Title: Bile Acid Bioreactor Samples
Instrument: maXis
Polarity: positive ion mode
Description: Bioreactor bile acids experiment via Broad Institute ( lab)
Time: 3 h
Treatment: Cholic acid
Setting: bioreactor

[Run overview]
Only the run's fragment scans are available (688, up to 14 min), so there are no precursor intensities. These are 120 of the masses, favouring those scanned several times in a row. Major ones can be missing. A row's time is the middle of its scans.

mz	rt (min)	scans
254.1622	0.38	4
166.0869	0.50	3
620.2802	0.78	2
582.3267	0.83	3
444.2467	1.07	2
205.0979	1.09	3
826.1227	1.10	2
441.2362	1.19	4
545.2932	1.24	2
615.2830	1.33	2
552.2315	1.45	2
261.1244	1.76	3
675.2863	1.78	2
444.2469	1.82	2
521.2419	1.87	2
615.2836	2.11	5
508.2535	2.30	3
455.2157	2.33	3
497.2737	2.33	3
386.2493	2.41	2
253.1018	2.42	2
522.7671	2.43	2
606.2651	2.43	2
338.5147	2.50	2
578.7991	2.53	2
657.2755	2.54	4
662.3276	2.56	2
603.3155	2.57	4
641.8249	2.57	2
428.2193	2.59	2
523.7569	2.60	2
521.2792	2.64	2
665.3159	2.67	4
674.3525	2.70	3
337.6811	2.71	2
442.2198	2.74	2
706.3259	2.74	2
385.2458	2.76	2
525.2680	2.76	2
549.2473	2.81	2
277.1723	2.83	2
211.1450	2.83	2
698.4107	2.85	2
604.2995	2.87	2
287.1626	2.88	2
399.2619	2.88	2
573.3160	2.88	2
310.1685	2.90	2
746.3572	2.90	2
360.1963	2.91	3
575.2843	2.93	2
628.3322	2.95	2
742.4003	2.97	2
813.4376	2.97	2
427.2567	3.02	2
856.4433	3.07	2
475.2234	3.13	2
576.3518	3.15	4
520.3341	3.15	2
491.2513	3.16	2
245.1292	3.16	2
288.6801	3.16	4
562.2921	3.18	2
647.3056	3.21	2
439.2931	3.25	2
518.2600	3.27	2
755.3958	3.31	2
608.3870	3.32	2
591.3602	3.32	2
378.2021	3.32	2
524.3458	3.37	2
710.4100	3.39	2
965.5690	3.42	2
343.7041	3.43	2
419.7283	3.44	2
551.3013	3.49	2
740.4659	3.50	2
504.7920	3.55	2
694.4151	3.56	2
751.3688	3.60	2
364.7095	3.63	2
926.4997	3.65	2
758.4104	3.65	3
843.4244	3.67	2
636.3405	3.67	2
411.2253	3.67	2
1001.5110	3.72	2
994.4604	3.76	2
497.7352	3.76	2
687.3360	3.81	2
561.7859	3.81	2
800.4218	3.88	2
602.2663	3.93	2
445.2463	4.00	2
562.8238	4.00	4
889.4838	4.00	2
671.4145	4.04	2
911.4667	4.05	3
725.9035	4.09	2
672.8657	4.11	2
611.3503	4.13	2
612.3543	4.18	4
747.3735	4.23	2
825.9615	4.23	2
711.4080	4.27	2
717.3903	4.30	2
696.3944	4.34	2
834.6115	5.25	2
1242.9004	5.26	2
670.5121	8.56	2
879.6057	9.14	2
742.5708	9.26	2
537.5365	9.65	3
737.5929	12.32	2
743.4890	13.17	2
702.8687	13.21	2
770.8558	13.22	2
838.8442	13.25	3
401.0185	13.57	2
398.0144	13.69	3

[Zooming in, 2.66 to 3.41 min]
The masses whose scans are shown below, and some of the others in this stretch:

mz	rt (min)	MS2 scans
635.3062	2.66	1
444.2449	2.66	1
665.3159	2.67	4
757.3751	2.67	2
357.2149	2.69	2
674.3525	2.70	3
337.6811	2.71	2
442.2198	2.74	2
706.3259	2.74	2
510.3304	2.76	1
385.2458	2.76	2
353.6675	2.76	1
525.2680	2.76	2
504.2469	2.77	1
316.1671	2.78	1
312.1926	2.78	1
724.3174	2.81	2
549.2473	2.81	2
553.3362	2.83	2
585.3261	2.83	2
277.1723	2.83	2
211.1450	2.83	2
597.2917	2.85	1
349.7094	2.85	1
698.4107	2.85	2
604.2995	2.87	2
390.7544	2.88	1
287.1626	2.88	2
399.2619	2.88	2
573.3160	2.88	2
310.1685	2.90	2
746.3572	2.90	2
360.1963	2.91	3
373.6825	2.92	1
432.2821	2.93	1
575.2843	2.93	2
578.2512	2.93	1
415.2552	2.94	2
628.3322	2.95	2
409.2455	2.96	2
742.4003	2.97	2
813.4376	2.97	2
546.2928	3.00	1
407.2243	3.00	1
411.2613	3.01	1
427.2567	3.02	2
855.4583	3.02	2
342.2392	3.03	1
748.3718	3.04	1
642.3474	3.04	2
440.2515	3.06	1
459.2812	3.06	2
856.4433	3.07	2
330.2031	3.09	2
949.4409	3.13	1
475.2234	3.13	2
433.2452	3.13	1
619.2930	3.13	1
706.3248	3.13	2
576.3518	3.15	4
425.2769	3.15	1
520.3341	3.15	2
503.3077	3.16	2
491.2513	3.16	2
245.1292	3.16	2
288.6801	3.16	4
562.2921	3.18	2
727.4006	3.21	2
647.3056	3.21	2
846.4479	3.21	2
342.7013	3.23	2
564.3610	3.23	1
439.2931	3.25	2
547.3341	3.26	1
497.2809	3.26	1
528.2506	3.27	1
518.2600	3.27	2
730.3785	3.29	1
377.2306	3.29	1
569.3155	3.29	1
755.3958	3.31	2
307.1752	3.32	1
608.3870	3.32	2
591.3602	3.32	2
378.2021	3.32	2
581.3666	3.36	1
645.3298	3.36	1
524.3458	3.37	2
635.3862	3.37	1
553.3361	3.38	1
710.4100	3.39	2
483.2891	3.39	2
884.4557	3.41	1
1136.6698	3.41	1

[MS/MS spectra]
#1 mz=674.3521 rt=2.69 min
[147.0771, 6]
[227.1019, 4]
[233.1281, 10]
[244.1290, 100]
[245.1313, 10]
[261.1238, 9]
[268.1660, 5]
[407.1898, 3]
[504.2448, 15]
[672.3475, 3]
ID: Tentatively CC(N)C(=O)NC(C(=O)N1CCCC1C(=O)NC(Cc1ccc(O)cc1)C(=O)N1CCCC1C(=O)NC(CCC(N)=O)C(=O)O)C(C)C or a related isomer (C32H47N7O9, [M+H]+). (p = 0.50).
Peak assignments: m/z 147.0771 C5H11N2O3+ | m/z 233.1281 C13H17N2O2+ | m/z 261.1238 C14H17N2O3+ | m/z 268.1660 C13H22N3O3+ | m/z 504.2448 C24H34N5O7+

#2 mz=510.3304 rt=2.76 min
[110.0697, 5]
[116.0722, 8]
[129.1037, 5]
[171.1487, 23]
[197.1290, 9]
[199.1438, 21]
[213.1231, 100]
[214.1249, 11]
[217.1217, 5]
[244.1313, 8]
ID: [M+H]+ of C25H43N5O6; probably CC(C)C(N)C(=O)NC(C(=O)NC(C(=O)N1CCCC1C(=O)N1CCCC1C(=O)O)C(C)C)C(C)C or a near isomer. (p = 0.73). Likely class: Polypeptides.
Peak assignments: m/z 171.1487 C9H19N2O+ | m/z 197.1290 C10H17N2O2+ | m/z 199.1438 C10H19N2O2+ | m/z 213.1231 C10H17N2O3+ | m/z 217.1217 C14H17O2+

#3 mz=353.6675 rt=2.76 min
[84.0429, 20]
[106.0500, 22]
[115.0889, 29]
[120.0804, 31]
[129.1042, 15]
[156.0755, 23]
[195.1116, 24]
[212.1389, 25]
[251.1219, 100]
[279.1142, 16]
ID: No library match. No formula scored well. Fragments with one fitting formula: 120.0804 C8H10N+, 106.0500 C3H8NO3+.

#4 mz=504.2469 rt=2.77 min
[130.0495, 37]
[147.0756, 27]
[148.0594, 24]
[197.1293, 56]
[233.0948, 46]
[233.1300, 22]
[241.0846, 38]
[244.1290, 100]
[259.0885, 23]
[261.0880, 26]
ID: Best ion formula, uncertain: C24H34N5O7+. The call may need more than this one scan. (p = 0.65).
Candidates for C24H33N5O7 [M+H]+, with the chance of each: 0.10 NC(=O)CCC(NC(=O)C1CCCN1C(=O)C(Cc1ccc(O)cc1)NC(=O)C1CCCN1)C(=O)O (in silico) | 0.90 none of these
Peak assignments: m/z 130.0495 C5H8NO3+ | m/z 147.0756 C5H11N2O3+ | m/z 197.1293 C10H17N2O2+ | m/z 233.0948 C15H11N3+• | m/z 241.0846 C13H11N3O2+• | m/z 261.0880 C13H13N2O4+

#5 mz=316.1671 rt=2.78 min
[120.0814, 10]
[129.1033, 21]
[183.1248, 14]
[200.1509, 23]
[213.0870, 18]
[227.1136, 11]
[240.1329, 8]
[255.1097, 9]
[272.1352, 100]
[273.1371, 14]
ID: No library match. No formula scored well. Fragments with one fitting formula: 120.0814 C8H10N+.

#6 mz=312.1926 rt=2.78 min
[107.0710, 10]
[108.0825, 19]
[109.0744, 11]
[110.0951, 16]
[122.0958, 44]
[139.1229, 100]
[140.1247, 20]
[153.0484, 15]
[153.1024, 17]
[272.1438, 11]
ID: Best ion formula, uncertain: C15H26N3O4+. Another ion of the same compound would help confirm this. (p = 0.61).
Peak assignments: m/z 107.0710 C4H11O3+ | m/z 122.0958 C8H12N+ | m/z 139.1229 C8H15N2+ | m/z 153.1024 C8H13N2O+

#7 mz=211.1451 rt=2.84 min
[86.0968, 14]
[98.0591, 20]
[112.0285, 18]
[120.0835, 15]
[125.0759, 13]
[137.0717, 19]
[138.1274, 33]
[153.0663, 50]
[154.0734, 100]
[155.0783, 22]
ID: Tentatively Cyclo(proline-leucine), CC(C)CC1NC(=O)C2CCCN2C1=O or a related isomer (C11H18N2O2, [M+H]+). (p = 0.58). Likely class: Carboxylic acids and derivatives.
Peak assignments: m/z 86.0968 C5H12N+ | m/z 98.0591 C5H8NO+ | m/z 137.0717 C7H9N2O+ loss of C4H10O | m/z 138.1274 C9H16N+ loss of C2H3NO2 | m/z 153.0663 C7H9N2O2+ loss of C4H10 | m/z 154.0734 C7H10N2O2+•

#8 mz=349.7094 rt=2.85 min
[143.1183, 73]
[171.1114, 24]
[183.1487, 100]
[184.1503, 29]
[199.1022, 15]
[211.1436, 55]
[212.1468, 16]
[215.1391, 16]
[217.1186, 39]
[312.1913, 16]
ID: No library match. No formula scored well. Fragments with one fitting formula: 143.1183 C7H15N2O+.

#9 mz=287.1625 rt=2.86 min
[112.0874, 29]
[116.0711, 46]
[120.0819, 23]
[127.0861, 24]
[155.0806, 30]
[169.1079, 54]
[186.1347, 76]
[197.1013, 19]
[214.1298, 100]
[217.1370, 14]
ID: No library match. No formula scored well. Fragments with one fitting formula: 169.1079 C7H13N4O+, 116.0711 C5H10NO2+.

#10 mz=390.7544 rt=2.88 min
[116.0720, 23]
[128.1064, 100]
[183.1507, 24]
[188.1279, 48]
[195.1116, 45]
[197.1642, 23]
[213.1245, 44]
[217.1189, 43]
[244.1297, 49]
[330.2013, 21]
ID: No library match. No formula scored well.

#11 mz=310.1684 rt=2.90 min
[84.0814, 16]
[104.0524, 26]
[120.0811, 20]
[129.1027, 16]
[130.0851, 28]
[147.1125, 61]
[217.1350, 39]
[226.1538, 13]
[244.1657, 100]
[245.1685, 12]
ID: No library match. No formula scored well. Fragments with one fitting formula: 129.1027 C6H13N2O+, 120.0811 C8H10N+.

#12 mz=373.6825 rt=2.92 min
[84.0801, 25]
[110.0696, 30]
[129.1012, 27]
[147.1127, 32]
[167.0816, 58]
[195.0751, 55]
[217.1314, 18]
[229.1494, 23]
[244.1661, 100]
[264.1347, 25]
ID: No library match. No formula scored well. Fragments with one fitting formula: 167.0816 C8H11N2O2+, 147.1127 C6H15N2O2+.

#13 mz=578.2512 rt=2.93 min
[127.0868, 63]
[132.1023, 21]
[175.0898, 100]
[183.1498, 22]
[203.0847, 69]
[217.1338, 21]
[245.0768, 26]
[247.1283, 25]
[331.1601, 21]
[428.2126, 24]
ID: Ion C23H40N5O10S+, likely [M+H]+ of C23H39N5O10S; structure open. This scan alone may not settle the call. (p = 0.90).
Peak assignments: m/z 127.0868 C6H11N2O+ | m/z 132.1023 C6H14NO2+ | m/z 175.0898 C7H15N2OS+ | m/z 183.1498 C10H19N2O+ | m/z 217.1338 C13H17N2O+ | m/z 245.0768 C9H13N2O6+ | m/z 247.1283 C10H19N2O5+

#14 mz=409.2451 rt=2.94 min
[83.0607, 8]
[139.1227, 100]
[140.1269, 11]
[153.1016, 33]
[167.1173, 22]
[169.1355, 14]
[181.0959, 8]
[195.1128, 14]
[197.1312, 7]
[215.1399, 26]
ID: Best ion formula, uncertain: C20H33N4O5+. The call may need more than this one scan. (p = 0.66).
Candidates for C20H32N4O5 [M+H]+, with the chance of each: 0.14 CC(C)C(NC(=O)C1CCCN1C(=O)C1CCCN1C(=O)C1CCCN1)C(=O)O (in silico) | 0.86 none of these
Peak assignments: m/z 83.0607 C4H7N2+ | m/z 139.1227 C8H15N2+ | m/z 153.1016 C8H13N2O+ | m/z 167.1173 C9H15N2O+ | m/z 195.1128 C10H15N2O2+ | m/z 215.1399 C10H19N2O3+

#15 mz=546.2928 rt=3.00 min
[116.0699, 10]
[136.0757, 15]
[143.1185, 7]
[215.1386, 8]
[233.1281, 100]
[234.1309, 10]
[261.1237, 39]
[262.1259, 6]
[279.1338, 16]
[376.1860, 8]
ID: Tentatively CC(N)C(=O)NC(C(=O)N1CCCC1C(=O)NC(Cc1ccc(O)cc1)C(=O)N1CCCC1C(=O)O)C(C)C or a related isomer (C27H39N5O7, [M+H]+). (p = 0.63).
Peak assignments: m/z 116.0699 C5H10NO2+ | m/z 136.0757 C8H10NO+ | m/z 143.1185 C7H15N2O+ | m/z 215.1386 C10H19N2O3+ | m/z 233.1281 C13H17N2O2+ | m/z 261.1237 C14H17N2O3+ | m/z 279.1338 C14H19N2O4+ | m/z 376.1860 C19H26N3O5+

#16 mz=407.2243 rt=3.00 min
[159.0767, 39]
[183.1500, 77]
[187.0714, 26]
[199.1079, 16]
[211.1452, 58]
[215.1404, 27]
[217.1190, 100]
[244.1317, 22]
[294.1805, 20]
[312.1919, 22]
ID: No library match. No formula scored well. Fragments with one fitting formula: 159.0767 C6H11N2O3+.

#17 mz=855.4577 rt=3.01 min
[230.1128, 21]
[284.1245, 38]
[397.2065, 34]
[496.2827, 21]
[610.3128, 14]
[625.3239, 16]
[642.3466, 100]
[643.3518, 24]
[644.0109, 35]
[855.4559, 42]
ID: Best ion formula, uncertain: C37H63N10O13+. (p = 0.59).
Peak assignments: m/z 230.1128 C9H16N3O4+ | m/z 496.2827 C17H38N9O8+ | m/z 855.4559 C37H63N10O13+ (precursor)

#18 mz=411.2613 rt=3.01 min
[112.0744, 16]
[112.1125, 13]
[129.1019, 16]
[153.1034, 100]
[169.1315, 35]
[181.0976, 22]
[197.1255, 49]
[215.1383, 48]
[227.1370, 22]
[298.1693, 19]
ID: Best ion formula, uncertain: C20H35N4O5+. This scan alone may not settle the call. (p = 0.76).
Peak assignments: m/z 112.1125 C7H14N+ | m/z 129.1019 C6H13N2O+ | m/z 181.0976 C9H13N2O2+ | m/z 197.1255 C5H17N4O4+ | m/z 215.1383 C10H19N2O3+

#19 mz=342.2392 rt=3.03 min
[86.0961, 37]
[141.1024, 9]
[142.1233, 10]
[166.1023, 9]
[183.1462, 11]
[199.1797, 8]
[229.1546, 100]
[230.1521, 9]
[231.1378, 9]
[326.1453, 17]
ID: Tentatively diprotin A, CCC(C)C(N)C(=O)N1CCCC1C(=O)NC(C(=O)O)C(C)CC or a related isomer (C17H31N3O4, [M+H]+). (p = 0.58).
Candidates for C17H31N3O4 [M+H]+, with the chance of each: 0.22 diprotin A, CCC(C)C(N)C(=O)N1CCCC1C(=O)NC(C(=O)O)C(C)CC | 0.03 Leu-Pro-Ile, CCC(C)C(NC(=O)C1CCCN1C(=O)C(N)CC(C)C)C(=O)O | 0.75 none of these
Peak assignments: m/z 86.0961 C5H12N+ | m/z 141.1024 C7H13N2O+ | m/z 142.1233 C8H16NO+ | m/z 199.1797 C11H23N2O+ | m/z 229.1546 C11H21N2O3+ | m/z 231.1378 C15H19O2+

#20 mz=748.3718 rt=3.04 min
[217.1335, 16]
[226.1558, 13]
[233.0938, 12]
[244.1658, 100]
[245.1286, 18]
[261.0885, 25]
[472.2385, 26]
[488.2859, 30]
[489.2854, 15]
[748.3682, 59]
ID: [M+H]+ of C35H53N7O9S; probably CSCCC(NC(=O)C(N)CCC(=O)O)C(=O)N1CCCC1C(=O)NC(Cc1ccccc1)C(=O)N1CCCC1C(=O)NC(CCCCN)C(=O)O or a near isomer. (p = 0.74). Likely class: Polypeptides.
Peak assignments: m/z 217.1335 C13H17N2O+ | m/z 226.1558 C11H20N3O2+ | m/z 244.1658 C11H22N3O3+ | m/z 245.1286 C14H17N2O2+ | m/z 261.0885 C14H9N6+ | m/z 748.3682 C35H54N7O9S+ (precursor)

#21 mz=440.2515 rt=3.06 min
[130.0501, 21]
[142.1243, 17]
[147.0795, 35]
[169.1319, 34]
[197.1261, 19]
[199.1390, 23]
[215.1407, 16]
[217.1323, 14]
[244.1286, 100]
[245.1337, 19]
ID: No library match. No formula scored well. Fragments with one fitting formula: 130.0501 C5H8NO3+.

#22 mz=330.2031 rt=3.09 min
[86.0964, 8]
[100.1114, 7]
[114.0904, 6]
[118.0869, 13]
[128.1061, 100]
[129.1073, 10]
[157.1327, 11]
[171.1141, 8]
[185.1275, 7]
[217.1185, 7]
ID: Ion C15H28N3O5+, likely [M+H]+ of C15H27N3O5; structure open. This scan alone may not settle the call. (p = 0.71).
Peak assignments: m/z 86.0964 C5H12N+ | m/z 100.1114 C6H14N+ | m/z 114.0904 C6H12NO+ | m/z 118.0869 C5H12NO2+ | m/z 128.1061 C7H14NO+ | m/z 157.1327 C8H17N2O+ | m/z 217.1185 C9H17N2O4+

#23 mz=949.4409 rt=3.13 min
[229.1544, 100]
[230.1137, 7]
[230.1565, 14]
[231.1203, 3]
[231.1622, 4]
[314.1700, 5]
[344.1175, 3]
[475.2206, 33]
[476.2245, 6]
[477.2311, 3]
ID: Best ion formula, uncertain: C40H69N8O14S2+. (p = 0.66).
Peak assignments: m/z 229.1544 C11H21N2O3+ | m/z 230.1137 C9H16N3O4+

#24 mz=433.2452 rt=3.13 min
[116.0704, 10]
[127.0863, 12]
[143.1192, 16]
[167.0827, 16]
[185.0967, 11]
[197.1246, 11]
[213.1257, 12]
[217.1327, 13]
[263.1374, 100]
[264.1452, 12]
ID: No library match. No formula scored well. Fragments with one fitting formula: 127.0863 C6H11N2O+, 116.0704 C5H10NO2+.

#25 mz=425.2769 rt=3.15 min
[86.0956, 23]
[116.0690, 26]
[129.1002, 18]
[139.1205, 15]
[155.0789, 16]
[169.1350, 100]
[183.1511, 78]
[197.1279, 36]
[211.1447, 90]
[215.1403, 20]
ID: Best ion formula, uncertain: C21H37N4O5+.

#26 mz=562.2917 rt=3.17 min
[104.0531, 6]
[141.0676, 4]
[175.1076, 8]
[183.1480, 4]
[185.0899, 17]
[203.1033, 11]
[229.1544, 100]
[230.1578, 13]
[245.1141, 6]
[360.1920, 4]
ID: Ion C24H44N5O8S+, likely [M+H]+ of C24H43N5O8S; structure open. (p = 0.88).
Peak assignments: m/z 104.0531 C4H10NS+ | m/z 175.1076 C7H15N2O3+ | m/z 185.0899 C6H11N5O2+• | m/z 203.1033 C8H15N2O4+ | m/z 229.1544 C11H21N2O3+ | m/z 245.1141 C10H17N2O5+

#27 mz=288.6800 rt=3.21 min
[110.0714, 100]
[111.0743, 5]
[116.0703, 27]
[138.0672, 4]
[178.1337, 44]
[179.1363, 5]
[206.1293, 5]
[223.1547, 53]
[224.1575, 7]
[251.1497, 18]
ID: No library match. No formula scored well.

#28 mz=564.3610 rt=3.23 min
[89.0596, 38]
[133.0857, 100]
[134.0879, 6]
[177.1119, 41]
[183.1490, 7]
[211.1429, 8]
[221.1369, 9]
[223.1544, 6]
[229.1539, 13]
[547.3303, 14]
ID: dodecaethylene glycol, OCCOCCOCCOCCOCCOCCOCCOCCOCCOCCOCCOCCO; C24H50O13, [M+NH4]+. No standard was run. (p = 0.92).
Candidates for C24H50O13 [M+NH4]+, with the chance of each: 0.92 dodecaethylene glycol, OCCOCCOCCOCCOCCOCCOCCOCCOCCOCCOCCOCCO | 0.08 none of these
Peak assignments: m/z 89.0596 C4H9O2+ from *CCOCCO | m/z 133.0857 C6H13O3+ from *CCOCCOCCO | m/z 177.1119 C8H17O4+ from *CCOCCOCCOCCO | m/z 223.1544 C10H23O5+ from *CCOCCOCCOCCOCCO

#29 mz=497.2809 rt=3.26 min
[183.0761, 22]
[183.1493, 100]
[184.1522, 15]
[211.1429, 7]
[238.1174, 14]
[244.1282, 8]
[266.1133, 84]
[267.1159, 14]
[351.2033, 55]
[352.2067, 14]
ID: Ion C23H38N5O7+, likely [M+H]+ of C23H37N5O7; structure open. (p = 0.89) Likely class: Polypeptides. The selected precursor is its M+1 isotope peak.

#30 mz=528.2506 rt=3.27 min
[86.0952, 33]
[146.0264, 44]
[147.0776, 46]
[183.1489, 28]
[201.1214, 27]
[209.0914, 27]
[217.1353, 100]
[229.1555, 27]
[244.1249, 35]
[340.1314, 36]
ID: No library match. No formula scored well.

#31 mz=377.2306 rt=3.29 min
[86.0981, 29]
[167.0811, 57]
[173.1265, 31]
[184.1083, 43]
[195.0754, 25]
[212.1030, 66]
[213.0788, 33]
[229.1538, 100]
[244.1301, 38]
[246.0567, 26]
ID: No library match. No formula scored well.

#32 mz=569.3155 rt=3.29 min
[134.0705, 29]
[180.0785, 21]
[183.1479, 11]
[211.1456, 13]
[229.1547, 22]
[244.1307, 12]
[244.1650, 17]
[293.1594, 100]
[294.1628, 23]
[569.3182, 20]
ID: Appears at about the same time as scan 28, and the two masses fit one molecule, C24H50O13, as [M+NH4]+ there and [M+Na]+ here. So this ion is probably C24H50NaO13+.
Peak assignments: m/z 180.0785 C10H12O3+• | m/z 293.1594 C13H25O7+ | m/z 569.3182 C24H50NaO13+ (precursor)

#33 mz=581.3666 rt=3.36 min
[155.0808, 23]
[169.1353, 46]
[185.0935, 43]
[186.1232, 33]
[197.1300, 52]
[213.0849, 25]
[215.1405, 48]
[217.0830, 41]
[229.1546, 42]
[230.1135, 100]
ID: Ion C28H49N6O7+, likely [M+H]+ of C28H48N6O7; structure open. This scan alone may not settle the call. (p = 0.72).
Candidates for C28H48N6O7 [M+H]+, with the chance of each: 0.30 CC(C)CC(NC(=O)C(NC(=O)C1CCCN1)C(C)C)C(=O)NCC(=O)N1CCCC1C(=O)NC(C(=O)O)C(C)C | 0.70 none of these
Peak assignments: m/z 155.0808 C7H11N2O2+ | m/z 186.1232 C8H16N3O2+ | m/z 217.0830 C9H9N6O+ | m/z 229.1546 C11H21N2O3+ | m/z 230.1135 C9H16N3O4+

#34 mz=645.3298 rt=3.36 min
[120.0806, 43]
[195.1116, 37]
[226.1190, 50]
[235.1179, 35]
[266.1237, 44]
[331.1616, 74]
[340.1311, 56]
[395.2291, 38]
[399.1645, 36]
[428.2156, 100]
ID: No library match. No formula scored well. Fragments with one fitting formula: 120.0806 C8H10N+.

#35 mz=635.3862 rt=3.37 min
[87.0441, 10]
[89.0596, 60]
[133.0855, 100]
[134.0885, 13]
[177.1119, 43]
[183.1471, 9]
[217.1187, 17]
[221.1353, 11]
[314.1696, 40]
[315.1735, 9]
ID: [M+H]+ of C28H58O15, probably HO-PEG14-OH, OCCOCCOCCOCCOCCOCCOCCOCCOCCOCCOCCOCCOCCOCCO. (p = 0.83). Likely class: Organooxygen compounds.
Candidates for C28H58O15 [M+H]+, with the chance of each: 0.83 HO-PEG14-OH, OCCOCCOCCOCCOCCOCCOCCOCCOCCOCCOCCOCCOCCOCCO | 0.17 none of these
Peak assignments: m/z 87.0441 C4H7O2+ | m/z 89.0596 C4H9O2+ from *CCOCCO | m/z 133.0855 C6H13O3+ from *CCOCCOCCO | m/z 177.1119 C8H17O4+ from *CCOCCOCCOCCO

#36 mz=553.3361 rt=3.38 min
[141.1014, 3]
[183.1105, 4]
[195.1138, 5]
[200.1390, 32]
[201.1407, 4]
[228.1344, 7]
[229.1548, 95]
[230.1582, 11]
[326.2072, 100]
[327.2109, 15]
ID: Tentatively CCC(C)C(NC(=O)C(N)CC(N)=O)C(=O)N1CCCC1C(=O)N1CCCC1C(=O)NC(CC(C)C)C(=O)O or a related isomer (C26H44N6O7, [M+H]+). (p = 0.52).
Peak assignments: m/z 195.1138 C10H15N2O2+ | m/z 200.1390 C9H18N3O2+ | m/z 228.1344 C10H18N3O3+ | m/z 229.1548 C11H21N2O3+ | m/z 326.2072 C16H28N3O4+

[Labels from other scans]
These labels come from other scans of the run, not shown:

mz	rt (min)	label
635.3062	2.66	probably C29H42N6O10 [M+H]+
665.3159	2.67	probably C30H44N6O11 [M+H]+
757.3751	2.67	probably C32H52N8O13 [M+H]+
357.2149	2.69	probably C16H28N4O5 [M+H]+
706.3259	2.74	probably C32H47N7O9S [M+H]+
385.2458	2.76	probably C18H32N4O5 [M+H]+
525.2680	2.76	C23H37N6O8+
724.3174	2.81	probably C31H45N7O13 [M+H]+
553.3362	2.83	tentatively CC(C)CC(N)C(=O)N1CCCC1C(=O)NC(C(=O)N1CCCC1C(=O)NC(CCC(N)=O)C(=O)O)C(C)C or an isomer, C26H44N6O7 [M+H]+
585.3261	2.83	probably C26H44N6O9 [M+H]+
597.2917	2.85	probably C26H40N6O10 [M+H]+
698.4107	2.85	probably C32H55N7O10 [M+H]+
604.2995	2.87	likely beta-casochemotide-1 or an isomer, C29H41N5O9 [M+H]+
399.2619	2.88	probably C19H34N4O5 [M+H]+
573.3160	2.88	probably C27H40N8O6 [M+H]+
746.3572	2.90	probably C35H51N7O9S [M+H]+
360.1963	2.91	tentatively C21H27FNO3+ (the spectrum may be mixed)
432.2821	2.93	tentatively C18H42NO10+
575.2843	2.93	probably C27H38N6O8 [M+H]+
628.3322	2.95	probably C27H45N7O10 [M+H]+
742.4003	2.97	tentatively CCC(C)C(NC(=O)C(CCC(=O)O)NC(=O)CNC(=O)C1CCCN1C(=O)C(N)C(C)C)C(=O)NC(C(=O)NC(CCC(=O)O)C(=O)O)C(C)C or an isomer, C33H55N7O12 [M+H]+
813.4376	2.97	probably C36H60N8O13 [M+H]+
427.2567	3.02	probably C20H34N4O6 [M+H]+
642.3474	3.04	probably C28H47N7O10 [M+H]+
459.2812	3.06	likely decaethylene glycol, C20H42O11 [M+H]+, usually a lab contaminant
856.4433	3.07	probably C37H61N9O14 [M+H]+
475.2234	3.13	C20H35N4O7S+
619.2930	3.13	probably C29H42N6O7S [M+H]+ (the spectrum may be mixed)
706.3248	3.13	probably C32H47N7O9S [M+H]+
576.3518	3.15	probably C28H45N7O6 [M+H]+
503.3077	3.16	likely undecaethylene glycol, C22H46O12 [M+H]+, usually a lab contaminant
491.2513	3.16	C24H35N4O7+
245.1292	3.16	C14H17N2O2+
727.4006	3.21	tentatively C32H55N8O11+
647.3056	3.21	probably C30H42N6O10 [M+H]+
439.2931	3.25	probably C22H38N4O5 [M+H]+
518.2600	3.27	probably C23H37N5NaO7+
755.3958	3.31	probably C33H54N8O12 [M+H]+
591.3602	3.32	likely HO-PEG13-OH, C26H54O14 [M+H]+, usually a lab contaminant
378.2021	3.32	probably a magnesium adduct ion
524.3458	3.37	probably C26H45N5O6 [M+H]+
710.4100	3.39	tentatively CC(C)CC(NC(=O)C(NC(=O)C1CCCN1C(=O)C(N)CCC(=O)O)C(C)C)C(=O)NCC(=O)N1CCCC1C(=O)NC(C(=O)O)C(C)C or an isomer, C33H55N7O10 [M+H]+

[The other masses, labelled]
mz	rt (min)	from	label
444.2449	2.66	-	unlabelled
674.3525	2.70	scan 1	tentatively CC(N)C(=O)NC(C(=O)N1CCCC1C(=O)NC(Cc1ccc(O)cc1)C(=O)N1CCCC1C(=O)NC(CCC(N)=O)C(=O)O)C(C)C or an isomer, C32H47N7O9 [M+H]+
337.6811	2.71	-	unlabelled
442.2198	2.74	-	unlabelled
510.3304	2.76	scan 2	likely CC(C)C(N)C(=O)NC(C(=O)NC(C(=O)N1CCCC1C(=O)N1CCCC1C(=O)O)C(C)C)C(C)C or an isomer, C25H43N5O6 [M+H]+
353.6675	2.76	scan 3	unlabelled
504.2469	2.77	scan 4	tentatively C24H34N5O7+
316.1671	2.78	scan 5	unlabelled
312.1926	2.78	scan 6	tentatively C15H26N3O4+
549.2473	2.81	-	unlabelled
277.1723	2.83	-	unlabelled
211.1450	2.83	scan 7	tentatively Cyclo(proline-leucine) or an isomer, C11H18N2O2 [M+H]+
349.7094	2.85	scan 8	unlabelled
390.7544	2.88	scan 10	unlabelled
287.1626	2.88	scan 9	unlabelled
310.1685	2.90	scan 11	unlabelled
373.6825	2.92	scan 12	unlabelled
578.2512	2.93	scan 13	probably C23H39N5O10S [M+H]+
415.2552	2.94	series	probably a PEG-type polymer or detergent, one of a series 44.026 Da apart in neutral mass
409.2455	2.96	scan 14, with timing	probably [M+H-H2O]+ of the molecule that gives 427.2567 (C20H34N4O6)
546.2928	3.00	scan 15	tentatively CC(N)C(=O)NC(C(=O)N1CCCC1C(=O)NC(Cc1ccc(O)cc1)C(=O)N1CCCC1C(=O)O)C(C)C or an isomer, C27H39N5O7 [M+H]+
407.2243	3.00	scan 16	unlabelled
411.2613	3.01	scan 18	tentatively C20H35N4O5+
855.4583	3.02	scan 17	tentatively C37H63N10O13+
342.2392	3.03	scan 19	tentatively diprotin A or an isomer, C17H31N3O4 [M+H]+
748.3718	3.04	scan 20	likely CSCCC(NC(=O)C(N)CCC(=O)O)C(=O)N1CCCC1C(=O)NC(Cc1ccccc1)C(=O)N1CCCC1C(=O)NC(CCCCN)C(=O)O or an isomer, C35H53N7O9S [M+H]+
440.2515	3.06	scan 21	unlabelled
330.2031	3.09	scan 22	probably C15H27N3O5 [M+H]+
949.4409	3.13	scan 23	tentatively C40H69N8O14S2+
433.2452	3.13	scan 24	unlabelled
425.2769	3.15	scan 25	tentatively C21H37N4O5+
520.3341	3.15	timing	probably [M+NH4]+ of the molecule that gives 503.3077 (likely undecaethylene glycol), usually a lab contaminant
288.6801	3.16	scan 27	unlabelled
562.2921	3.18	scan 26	probably C24H43N5O8S [M+H]+
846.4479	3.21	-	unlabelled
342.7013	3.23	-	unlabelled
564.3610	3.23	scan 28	dodecaethylene glycol, C24H50O13 [M+NH4]+, usually a lab contaminant
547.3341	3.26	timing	probably [M+H]+ of the molecule that gives 564.3610 (dodecaethylene glycol), usually a lab contaminant
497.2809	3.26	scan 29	perhaps an isotope peak of C23H38N5O7+
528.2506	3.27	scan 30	unlabelled
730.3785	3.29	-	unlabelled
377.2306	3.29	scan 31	unlabelled
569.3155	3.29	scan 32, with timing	probably [M+Na]+ of the molecule that gives 564.3610 (dodecaethylene glycol), usually a lab contaminant
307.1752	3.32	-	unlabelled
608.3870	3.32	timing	probably [M+NH4]+ of the molecule that gives 591.3602 (likely HO-PEG13-OH), usually a lab contaminant
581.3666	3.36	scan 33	probably C28H48N6O7 [M+H]+
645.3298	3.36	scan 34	unlabelled
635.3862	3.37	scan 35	likely HO-PEG14-OH, C28H58O15 [M+H]+, usually a lab contaminant
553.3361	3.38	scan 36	tentatively CCC(C)C(NC(=O)C(N)CC(N)=O)C(=O)N1CCCC1C(=O)N1CCCC1C(=O)NC(CC(C)C)C(=O)O or an isomer, C26H44N6O7 [M+H]+
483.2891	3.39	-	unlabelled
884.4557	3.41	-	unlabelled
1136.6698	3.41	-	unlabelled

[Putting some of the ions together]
- At 3.02 min, 2 masses probably come from one molecule, C20H34N4O6: 427.2567 [M+H]+ and 409.2455 [M+H-H2O]+.
- At 3.16 min, 2 masses probably come from one molecule, likely undecaethylene glycol (C22H46O12), usually a lab contaminant: 503.3077 [M+H]+ and 520.3341 [M+NH4]+.
- At 3.23 min, 3 masses probably come from one molecule, dodecaethylene glycol (C24H50O13), usually a lab contaminant: 564.3610 [M+NH4]+, 547.3341 [M+H]+ and 569.3155 [M+Na]+.
- At 3.32 min, 2 masses probably come from one molecule, likely HO-PEG13-OH (C26H54O14), usually a lab contaminant: 591.3602 [M+H]+ and 608.3870 [M+NH4]+.